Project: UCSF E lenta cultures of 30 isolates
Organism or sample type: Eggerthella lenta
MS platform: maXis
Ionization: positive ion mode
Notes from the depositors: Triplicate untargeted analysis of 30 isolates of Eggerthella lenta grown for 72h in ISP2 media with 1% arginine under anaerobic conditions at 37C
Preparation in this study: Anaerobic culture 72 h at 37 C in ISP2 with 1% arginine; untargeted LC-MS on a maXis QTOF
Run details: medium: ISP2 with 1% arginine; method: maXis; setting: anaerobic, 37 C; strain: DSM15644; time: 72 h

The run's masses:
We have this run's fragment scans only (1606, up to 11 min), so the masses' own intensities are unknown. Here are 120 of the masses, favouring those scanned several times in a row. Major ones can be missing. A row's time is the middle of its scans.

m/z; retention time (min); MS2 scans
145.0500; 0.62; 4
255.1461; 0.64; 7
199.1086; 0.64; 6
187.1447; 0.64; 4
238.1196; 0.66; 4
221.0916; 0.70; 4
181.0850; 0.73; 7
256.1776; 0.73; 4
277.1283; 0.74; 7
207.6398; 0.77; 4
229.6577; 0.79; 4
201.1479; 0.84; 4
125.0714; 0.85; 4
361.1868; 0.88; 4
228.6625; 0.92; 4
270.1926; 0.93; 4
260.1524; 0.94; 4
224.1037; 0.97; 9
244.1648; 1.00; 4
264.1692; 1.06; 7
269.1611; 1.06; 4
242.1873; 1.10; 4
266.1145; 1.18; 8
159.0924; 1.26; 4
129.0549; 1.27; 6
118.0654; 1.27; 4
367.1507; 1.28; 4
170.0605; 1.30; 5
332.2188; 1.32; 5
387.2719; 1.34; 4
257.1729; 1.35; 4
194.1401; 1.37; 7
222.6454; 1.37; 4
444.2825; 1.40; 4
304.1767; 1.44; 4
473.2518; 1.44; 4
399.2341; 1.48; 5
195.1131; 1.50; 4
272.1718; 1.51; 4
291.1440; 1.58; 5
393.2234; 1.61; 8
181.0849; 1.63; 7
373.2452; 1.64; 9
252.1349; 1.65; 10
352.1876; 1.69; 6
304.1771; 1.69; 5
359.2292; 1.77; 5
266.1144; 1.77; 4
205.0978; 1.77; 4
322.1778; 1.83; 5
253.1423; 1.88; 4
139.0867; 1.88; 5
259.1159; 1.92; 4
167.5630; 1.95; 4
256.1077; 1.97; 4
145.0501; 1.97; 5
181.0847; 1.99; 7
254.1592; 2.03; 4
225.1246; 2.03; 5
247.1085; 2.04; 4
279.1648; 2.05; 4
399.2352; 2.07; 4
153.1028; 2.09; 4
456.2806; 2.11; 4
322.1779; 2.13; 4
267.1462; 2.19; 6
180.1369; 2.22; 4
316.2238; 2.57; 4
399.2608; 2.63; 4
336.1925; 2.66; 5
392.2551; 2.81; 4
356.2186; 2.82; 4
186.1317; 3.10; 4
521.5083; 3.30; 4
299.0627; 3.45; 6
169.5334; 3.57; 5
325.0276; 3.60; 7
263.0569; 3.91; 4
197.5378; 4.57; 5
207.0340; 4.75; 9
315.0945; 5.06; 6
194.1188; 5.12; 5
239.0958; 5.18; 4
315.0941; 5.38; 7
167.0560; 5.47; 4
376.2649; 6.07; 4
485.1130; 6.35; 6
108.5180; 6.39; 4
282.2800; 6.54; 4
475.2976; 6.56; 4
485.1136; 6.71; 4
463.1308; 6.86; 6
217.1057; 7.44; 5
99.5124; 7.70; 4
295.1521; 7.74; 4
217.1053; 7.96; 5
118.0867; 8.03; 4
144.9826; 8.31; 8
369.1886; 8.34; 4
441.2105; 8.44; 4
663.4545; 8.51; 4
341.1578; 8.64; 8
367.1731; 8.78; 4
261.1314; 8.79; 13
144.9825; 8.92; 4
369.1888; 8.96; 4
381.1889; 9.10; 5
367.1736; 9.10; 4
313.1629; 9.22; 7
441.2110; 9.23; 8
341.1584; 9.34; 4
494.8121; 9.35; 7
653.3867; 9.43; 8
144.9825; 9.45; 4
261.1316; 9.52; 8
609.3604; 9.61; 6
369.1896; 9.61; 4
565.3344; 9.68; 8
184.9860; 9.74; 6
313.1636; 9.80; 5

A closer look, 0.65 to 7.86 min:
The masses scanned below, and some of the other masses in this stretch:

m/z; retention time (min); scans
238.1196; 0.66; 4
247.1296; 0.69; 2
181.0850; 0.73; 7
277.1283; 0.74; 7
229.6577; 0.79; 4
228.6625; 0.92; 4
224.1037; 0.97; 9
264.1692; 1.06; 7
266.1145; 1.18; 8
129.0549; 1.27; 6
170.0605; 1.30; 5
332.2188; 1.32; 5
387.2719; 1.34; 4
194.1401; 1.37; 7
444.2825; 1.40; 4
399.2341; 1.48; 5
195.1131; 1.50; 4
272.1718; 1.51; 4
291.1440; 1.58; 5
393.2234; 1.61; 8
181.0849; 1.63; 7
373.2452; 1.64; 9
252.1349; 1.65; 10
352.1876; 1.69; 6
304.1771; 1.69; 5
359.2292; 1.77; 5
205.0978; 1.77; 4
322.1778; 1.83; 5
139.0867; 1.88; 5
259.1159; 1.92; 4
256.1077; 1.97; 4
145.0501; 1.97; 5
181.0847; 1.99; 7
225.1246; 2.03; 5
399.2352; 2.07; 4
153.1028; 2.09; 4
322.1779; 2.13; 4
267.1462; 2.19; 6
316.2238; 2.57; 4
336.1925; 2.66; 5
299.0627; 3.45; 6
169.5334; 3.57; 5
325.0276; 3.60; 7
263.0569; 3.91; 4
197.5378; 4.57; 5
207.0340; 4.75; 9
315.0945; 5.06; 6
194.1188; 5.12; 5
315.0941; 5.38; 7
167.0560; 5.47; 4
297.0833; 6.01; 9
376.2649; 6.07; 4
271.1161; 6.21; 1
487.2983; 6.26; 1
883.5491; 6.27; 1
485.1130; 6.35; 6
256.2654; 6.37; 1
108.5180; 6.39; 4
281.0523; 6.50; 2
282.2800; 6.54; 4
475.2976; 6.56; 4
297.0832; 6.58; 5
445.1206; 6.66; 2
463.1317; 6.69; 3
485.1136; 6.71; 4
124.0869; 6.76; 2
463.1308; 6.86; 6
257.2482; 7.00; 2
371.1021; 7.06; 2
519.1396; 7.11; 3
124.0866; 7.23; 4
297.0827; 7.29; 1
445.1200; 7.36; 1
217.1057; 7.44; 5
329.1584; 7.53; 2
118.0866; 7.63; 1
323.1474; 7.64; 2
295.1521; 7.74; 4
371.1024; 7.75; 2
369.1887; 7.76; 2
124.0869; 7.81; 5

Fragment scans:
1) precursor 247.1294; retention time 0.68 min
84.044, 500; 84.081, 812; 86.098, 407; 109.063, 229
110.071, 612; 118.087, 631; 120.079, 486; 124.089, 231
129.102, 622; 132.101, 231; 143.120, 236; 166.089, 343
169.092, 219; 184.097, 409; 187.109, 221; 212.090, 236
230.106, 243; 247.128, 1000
Best ion formula, uncertain: C10H19N2O5+.

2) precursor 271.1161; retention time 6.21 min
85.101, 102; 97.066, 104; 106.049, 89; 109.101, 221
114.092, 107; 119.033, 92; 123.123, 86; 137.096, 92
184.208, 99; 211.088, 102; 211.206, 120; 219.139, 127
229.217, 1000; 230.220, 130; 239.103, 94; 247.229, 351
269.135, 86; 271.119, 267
Low-mass fragments fit 109.101 C8H13+, 85.101 C6H13+.

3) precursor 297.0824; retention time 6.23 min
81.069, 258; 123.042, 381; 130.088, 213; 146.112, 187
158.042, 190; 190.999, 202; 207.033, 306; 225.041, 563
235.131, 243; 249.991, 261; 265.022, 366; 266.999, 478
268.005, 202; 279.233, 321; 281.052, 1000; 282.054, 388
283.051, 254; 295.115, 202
Likely siloxane background ion. Confidence 0.56.

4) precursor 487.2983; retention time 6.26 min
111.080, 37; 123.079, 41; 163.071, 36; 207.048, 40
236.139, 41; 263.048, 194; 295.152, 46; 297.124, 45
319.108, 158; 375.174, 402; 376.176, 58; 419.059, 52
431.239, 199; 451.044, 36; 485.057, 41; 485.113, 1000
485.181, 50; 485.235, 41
Ion formula C29H44O4P+; adduct and structure open. A better scan would help confirm this.

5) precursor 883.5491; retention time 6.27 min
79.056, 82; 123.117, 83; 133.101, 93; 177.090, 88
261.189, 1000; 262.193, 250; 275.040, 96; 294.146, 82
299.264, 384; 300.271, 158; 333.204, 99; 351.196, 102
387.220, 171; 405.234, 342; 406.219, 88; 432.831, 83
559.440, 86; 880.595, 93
Low-mass fragments fit 133.101 C10H13+, 123.117 C9H15+.

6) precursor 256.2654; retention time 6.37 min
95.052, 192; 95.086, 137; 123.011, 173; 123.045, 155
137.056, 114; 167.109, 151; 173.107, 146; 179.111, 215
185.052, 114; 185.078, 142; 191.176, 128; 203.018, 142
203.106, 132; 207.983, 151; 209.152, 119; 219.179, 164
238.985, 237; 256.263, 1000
Best ion formula, uncertain: C16H34NO+. A better scan would help confirm this. Some main peaks are unassigned, so the spectrum may be mixed.

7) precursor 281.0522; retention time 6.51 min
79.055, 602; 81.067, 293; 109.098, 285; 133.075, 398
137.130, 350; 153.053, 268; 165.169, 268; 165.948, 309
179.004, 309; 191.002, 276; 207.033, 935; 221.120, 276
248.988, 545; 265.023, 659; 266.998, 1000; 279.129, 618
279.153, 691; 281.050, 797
Low-mass fragments fit 79.055 C6H7+.

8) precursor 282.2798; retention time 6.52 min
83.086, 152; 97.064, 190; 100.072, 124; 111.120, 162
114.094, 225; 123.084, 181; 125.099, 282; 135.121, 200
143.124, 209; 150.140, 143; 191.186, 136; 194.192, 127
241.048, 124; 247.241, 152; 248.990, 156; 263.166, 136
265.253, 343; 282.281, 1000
Ion formula C18H36NO+; adduct and structure open.

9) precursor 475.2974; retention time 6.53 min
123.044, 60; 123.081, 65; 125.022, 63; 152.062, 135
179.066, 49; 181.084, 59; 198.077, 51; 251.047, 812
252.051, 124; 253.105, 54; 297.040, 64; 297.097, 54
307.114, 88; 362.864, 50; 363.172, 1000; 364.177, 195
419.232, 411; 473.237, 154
Best ion formula, uncertain: C28H44O4P+. Confidence 0.57.
Possible structures for C28H43O4P [M+H]+ (probability): bis(4-tert-butylphenyl) 2-ethylhexyl phosphate, CCCCC(CC)COP(=O)(Oc1ccc(C(C)(C)C)cc1)Oc1ccc(C(C)(C)C)cc1 (0.22); CC(C)(C)CC(C)(C)c1ccc(OP(=O)(O)Oc2ccc(C(C)(C)CC(C)(C)C)cc2)cc1 (0.21); bis(4-octylphenyl) hydrogen phosphate, CCCCCCCCc1ccc(OP(=O)(O)Oc2ccc(CCCCCCCC)cc2)cc1 (0.05); other (0.52)
Annotated peaks: 123.081 = C8H11O+; 152.062 = C12H8+•; 251.047 = C12H12O4P+; 363.172 = C20H28O4P+

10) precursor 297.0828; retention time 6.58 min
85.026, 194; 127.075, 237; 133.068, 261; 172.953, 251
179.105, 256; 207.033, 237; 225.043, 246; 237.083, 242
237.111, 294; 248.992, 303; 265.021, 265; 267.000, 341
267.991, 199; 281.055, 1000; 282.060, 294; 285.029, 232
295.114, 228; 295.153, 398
Likely siloxane background ion. Confidence 0.57.

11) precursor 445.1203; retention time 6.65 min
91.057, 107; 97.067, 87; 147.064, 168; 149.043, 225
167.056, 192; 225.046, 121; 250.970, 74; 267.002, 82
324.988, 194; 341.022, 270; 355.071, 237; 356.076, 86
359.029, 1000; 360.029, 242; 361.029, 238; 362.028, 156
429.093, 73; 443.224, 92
Best ion formula, uncertain: C20H26KN2O5S+. A better scan would help confirm this.

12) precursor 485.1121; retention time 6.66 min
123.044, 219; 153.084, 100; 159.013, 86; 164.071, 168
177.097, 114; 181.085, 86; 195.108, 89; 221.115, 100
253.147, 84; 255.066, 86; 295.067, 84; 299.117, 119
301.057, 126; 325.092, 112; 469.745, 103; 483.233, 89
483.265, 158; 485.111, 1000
Best ion formula, uncertain: C23H21F3N2NaO3S+. This ion alone may not settle the call. Confidence 0.77.
Annotated peaks: 123.044 = C7H7O2+; 153.084 = C5H11F2N2O+; 325.092 = C17H13F3N2Na+; 485.111 = C23H21F3N2NaO3S+ (precursor)

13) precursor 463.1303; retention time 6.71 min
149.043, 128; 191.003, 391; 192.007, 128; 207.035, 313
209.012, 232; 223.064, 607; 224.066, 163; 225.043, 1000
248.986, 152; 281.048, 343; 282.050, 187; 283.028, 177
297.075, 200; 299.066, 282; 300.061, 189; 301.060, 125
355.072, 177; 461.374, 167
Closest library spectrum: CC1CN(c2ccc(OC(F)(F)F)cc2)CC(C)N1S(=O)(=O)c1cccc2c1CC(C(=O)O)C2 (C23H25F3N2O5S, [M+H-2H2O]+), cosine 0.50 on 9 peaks; too weak to name it.

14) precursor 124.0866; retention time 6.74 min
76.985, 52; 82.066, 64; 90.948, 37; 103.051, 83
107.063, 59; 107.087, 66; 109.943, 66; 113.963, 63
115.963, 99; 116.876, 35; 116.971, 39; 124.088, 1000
Ion formula C6H10N3+; adduct and structure open. A better scan would help confirm this.

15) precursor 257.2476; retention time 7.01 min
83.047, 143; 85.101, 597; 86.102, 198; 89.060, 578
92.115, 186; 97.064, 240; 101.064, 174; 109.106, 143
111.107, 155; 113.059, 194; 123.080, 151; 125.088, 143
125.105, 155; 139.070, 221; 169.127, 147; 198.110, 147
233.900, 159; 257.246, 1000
Low-mass fragments fit 89.060 C4H9O2+, 85.101 C6H13+.

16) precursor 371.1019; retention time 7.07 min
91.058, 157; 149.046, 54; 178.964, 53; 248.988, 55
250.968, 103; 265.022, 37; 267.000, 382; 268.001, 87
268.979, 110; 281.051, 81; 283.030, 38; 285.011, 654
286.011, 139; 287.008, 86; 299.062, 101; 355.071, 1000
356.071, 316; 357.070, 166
Likely siloxane background ion. Confidence 0.95.

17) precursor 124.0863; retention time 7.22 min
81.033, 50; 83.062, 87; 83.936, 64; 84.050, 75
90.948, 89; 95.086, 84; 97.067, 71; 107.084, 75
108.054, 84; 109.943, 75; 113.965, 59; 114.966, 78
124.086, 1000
Best ion formula, uncertain: C6H10N3+. A better scan would help confirm this.

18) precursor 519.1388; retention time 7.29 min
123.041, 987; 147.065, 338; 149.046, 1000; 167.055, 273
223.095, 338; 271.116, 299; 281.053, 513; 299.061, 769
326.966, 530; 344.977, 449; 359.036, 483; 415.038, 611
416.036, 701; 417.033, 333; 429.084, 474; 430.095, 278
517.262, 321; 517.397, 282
Not annotated.

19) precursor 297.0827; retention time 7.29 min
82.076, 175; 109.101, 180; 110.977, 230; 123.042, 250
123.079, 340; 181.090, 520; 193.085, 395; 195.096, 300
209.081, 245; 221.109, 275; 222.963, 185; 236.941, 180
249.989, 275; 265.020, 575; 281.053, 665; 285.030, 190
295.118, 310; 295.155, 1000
Best ion formula, uncertain: C12H13F3N2NaO2+. A better scan would help confirm this. Some main peaks are unassigned, so the spectrum may be mixed.

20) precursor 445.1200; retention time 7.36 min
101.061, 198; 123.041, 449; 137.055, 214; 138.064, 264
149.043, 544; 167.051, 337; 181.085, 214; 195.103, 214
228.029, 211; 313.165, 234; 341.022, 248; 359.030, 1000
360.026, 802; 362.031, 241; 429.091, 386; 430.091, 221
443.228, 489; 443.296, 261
Best ion formula, uncertain: C20H26KN2O5S+. A better scan would help confirm this.

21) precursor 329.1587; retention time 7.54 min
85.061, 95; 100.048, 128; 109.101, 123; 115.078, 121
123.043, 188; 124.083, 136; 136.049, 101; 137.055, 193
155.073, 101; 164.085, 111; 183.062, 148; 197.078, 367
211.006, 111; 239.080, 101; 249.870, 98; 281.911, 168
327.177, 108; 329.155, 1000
Best ion formula, uncertain: C14H26NaO7+. This ion alone may not settle the call.

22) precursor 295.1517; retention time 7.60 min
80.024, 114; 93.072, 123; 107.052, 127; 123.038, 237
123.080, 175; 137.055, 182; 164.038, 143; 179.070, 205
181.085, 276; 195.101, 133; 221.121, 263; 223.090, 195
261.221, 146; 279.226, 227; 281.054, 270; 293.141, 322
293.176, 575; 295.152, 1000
Low-mass fragments fit 80.024 C3H2N3+.

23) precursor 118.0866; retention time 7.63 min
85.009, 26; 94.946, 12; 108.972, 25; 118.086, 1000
Best ion formula, uncertain: C5H12NO2+.

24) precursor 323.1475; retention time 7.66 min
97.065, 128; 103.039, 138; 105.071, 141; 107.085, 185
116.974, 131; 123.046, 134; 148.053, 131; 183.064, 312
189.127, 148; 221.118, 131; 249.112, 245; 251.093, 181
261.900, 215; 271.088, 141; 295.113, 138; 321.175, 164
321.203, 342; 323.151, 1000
Low-mass fragments fit 107.085 C8H11+, 105.071 C8H9+, 103.039 C4H7O3+.

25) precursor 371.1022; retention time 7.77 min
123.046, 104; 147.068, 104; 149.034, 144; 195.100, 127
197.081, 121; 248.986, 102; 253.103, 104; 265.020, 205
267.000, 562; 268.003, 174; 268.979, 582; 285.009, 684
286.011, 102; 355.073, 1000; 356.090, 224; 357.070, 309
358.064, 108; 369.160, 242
Likely siloxane background ion. Confidence 0.67.

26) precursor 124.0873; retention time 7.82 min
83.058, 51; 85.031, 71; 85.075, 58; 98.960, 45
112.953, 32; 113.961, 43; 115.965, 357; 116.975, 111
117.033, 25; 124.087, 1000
Best ion formula, uncertain: C6H10N3+.

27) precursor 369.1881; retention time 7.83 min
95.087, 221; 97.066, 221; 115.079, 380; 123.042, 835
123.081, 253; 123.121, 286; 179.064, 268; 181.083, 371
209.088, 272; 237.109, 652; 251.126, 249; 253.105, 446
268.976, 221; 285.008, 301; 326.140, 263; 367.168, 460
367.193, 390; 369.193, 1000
Low-mass fragments fit 123.081 C8H11O+, 97.066 C6H9O+.

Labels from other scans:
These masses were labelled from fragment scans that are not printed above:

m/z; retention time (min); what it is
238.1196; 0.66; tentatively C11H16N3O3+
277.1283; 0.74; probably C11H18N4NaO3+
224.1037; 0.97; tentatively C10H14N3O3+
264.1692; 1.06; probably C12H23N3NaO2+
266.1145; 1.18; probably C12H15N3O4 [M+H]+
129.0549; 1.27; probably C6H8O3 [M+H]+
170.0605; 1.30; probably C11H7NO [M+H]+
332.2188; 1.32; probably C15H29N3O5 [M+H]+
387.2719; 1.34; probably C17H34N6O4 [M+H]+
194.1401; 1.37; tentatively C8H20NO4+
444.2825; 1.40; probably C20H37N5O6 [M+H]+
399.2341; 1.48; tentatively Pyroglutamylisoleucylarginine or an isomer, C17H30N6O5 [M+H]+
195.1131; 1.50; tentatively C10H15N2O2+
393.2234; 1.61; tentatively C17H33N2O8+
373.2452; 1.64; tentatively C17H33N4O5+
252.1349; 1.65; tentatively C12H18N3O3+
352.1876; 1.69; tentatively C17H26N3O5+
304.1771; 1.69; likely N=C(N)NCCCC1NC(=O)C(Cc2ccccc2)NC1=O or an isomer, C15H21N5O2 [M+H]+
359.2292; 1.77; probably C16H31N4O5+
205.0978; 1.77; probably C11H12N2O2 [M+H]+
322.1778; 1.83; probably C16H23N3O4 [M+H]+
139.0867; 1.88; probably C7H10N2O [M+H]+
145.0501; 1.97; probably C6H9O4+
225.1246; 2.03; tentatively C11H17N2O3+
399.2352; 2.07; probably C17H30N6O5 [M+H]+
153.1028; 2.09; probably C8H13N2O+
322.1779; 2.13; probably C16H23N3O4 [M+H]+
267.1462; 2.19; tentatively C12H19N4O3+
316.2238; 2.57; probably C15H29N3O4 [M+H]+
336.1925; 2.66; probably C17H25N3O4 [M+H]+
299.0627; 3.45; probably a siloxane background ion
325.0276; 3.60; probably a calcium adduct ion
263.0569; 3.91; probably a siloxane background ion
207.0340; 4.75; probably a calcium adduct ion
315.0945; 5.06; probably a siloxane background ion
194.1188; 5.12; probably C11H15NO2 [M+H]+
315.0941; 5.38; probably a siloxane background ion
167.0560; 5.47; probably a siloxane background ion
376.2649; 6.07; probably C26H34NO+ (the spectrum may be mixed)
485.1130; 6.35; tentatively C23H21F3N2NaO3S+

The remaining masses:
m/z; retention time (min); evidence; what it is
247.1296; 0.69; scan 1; tentatively C10H19N2O5+
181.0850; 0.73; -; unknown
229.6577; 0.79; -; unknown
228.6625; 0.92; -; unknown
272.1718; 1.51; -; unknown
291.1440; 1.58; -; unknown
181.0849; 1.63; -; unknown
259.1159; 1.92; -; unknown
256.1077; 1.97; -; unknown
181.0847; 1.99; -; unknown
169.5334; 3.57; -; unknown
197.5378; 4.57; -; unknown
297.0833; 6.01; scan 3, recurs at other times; probably a siloxane background ion (perhaps background, or a peak's tail)
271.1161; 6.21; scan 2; unknown
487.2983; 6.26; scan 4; probably C29H44O4P+
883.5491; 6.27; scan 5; unknown
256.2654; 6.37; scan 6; tentatively C16H34NO+ (the spectrum may be mixed)
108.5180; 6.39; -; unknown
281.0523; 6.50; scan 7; unknown
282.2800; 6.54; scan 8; probably C18H36NO+
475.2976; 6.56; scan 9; tentatively C28H44O4P+
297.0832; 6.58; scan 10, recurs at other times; probably a siloxane background ion (perhaps background, or a peak's tail)
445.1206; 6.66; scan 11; tentatively C20H26KN2O5S+
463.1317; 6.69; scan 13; unknown
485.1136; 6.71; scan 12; tentatively C23H21F3N2NaO3S+
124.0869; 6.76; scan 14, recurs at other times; probably C6H10N3+ (perhaps background, or a peak's tail)
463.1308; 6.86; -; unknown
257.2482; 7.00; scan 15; unknown
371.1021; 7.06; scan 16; probably a siloxane background ion
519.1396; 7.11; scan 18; unknown
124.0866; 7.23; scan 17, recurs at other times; tentatively C6H10N3+ (perhaps background, or a peak's tail)
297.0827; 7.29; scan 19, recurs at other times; tentatively C12H13F3N2NaO2+ (the spectrum may be mixed) (perhaps background, or a peak's tail)
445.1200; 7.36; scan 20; tentatively C20H26KN2O5S+
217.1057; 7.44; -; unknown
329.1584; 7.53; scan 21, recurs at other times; tentatively C14H26NaO7+ (perhaps background, or a peak's tail)
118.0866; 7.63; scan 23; tentatively C5H12NO2+
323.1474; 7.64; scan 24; unknown
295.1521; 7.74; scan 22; unknown
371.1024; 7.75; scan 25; probably a siloxane background ion
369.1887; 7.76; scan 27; unknown
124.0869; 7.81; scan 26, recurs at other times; tentatively C6H10N3+ (perhaps background, or a peak's tail)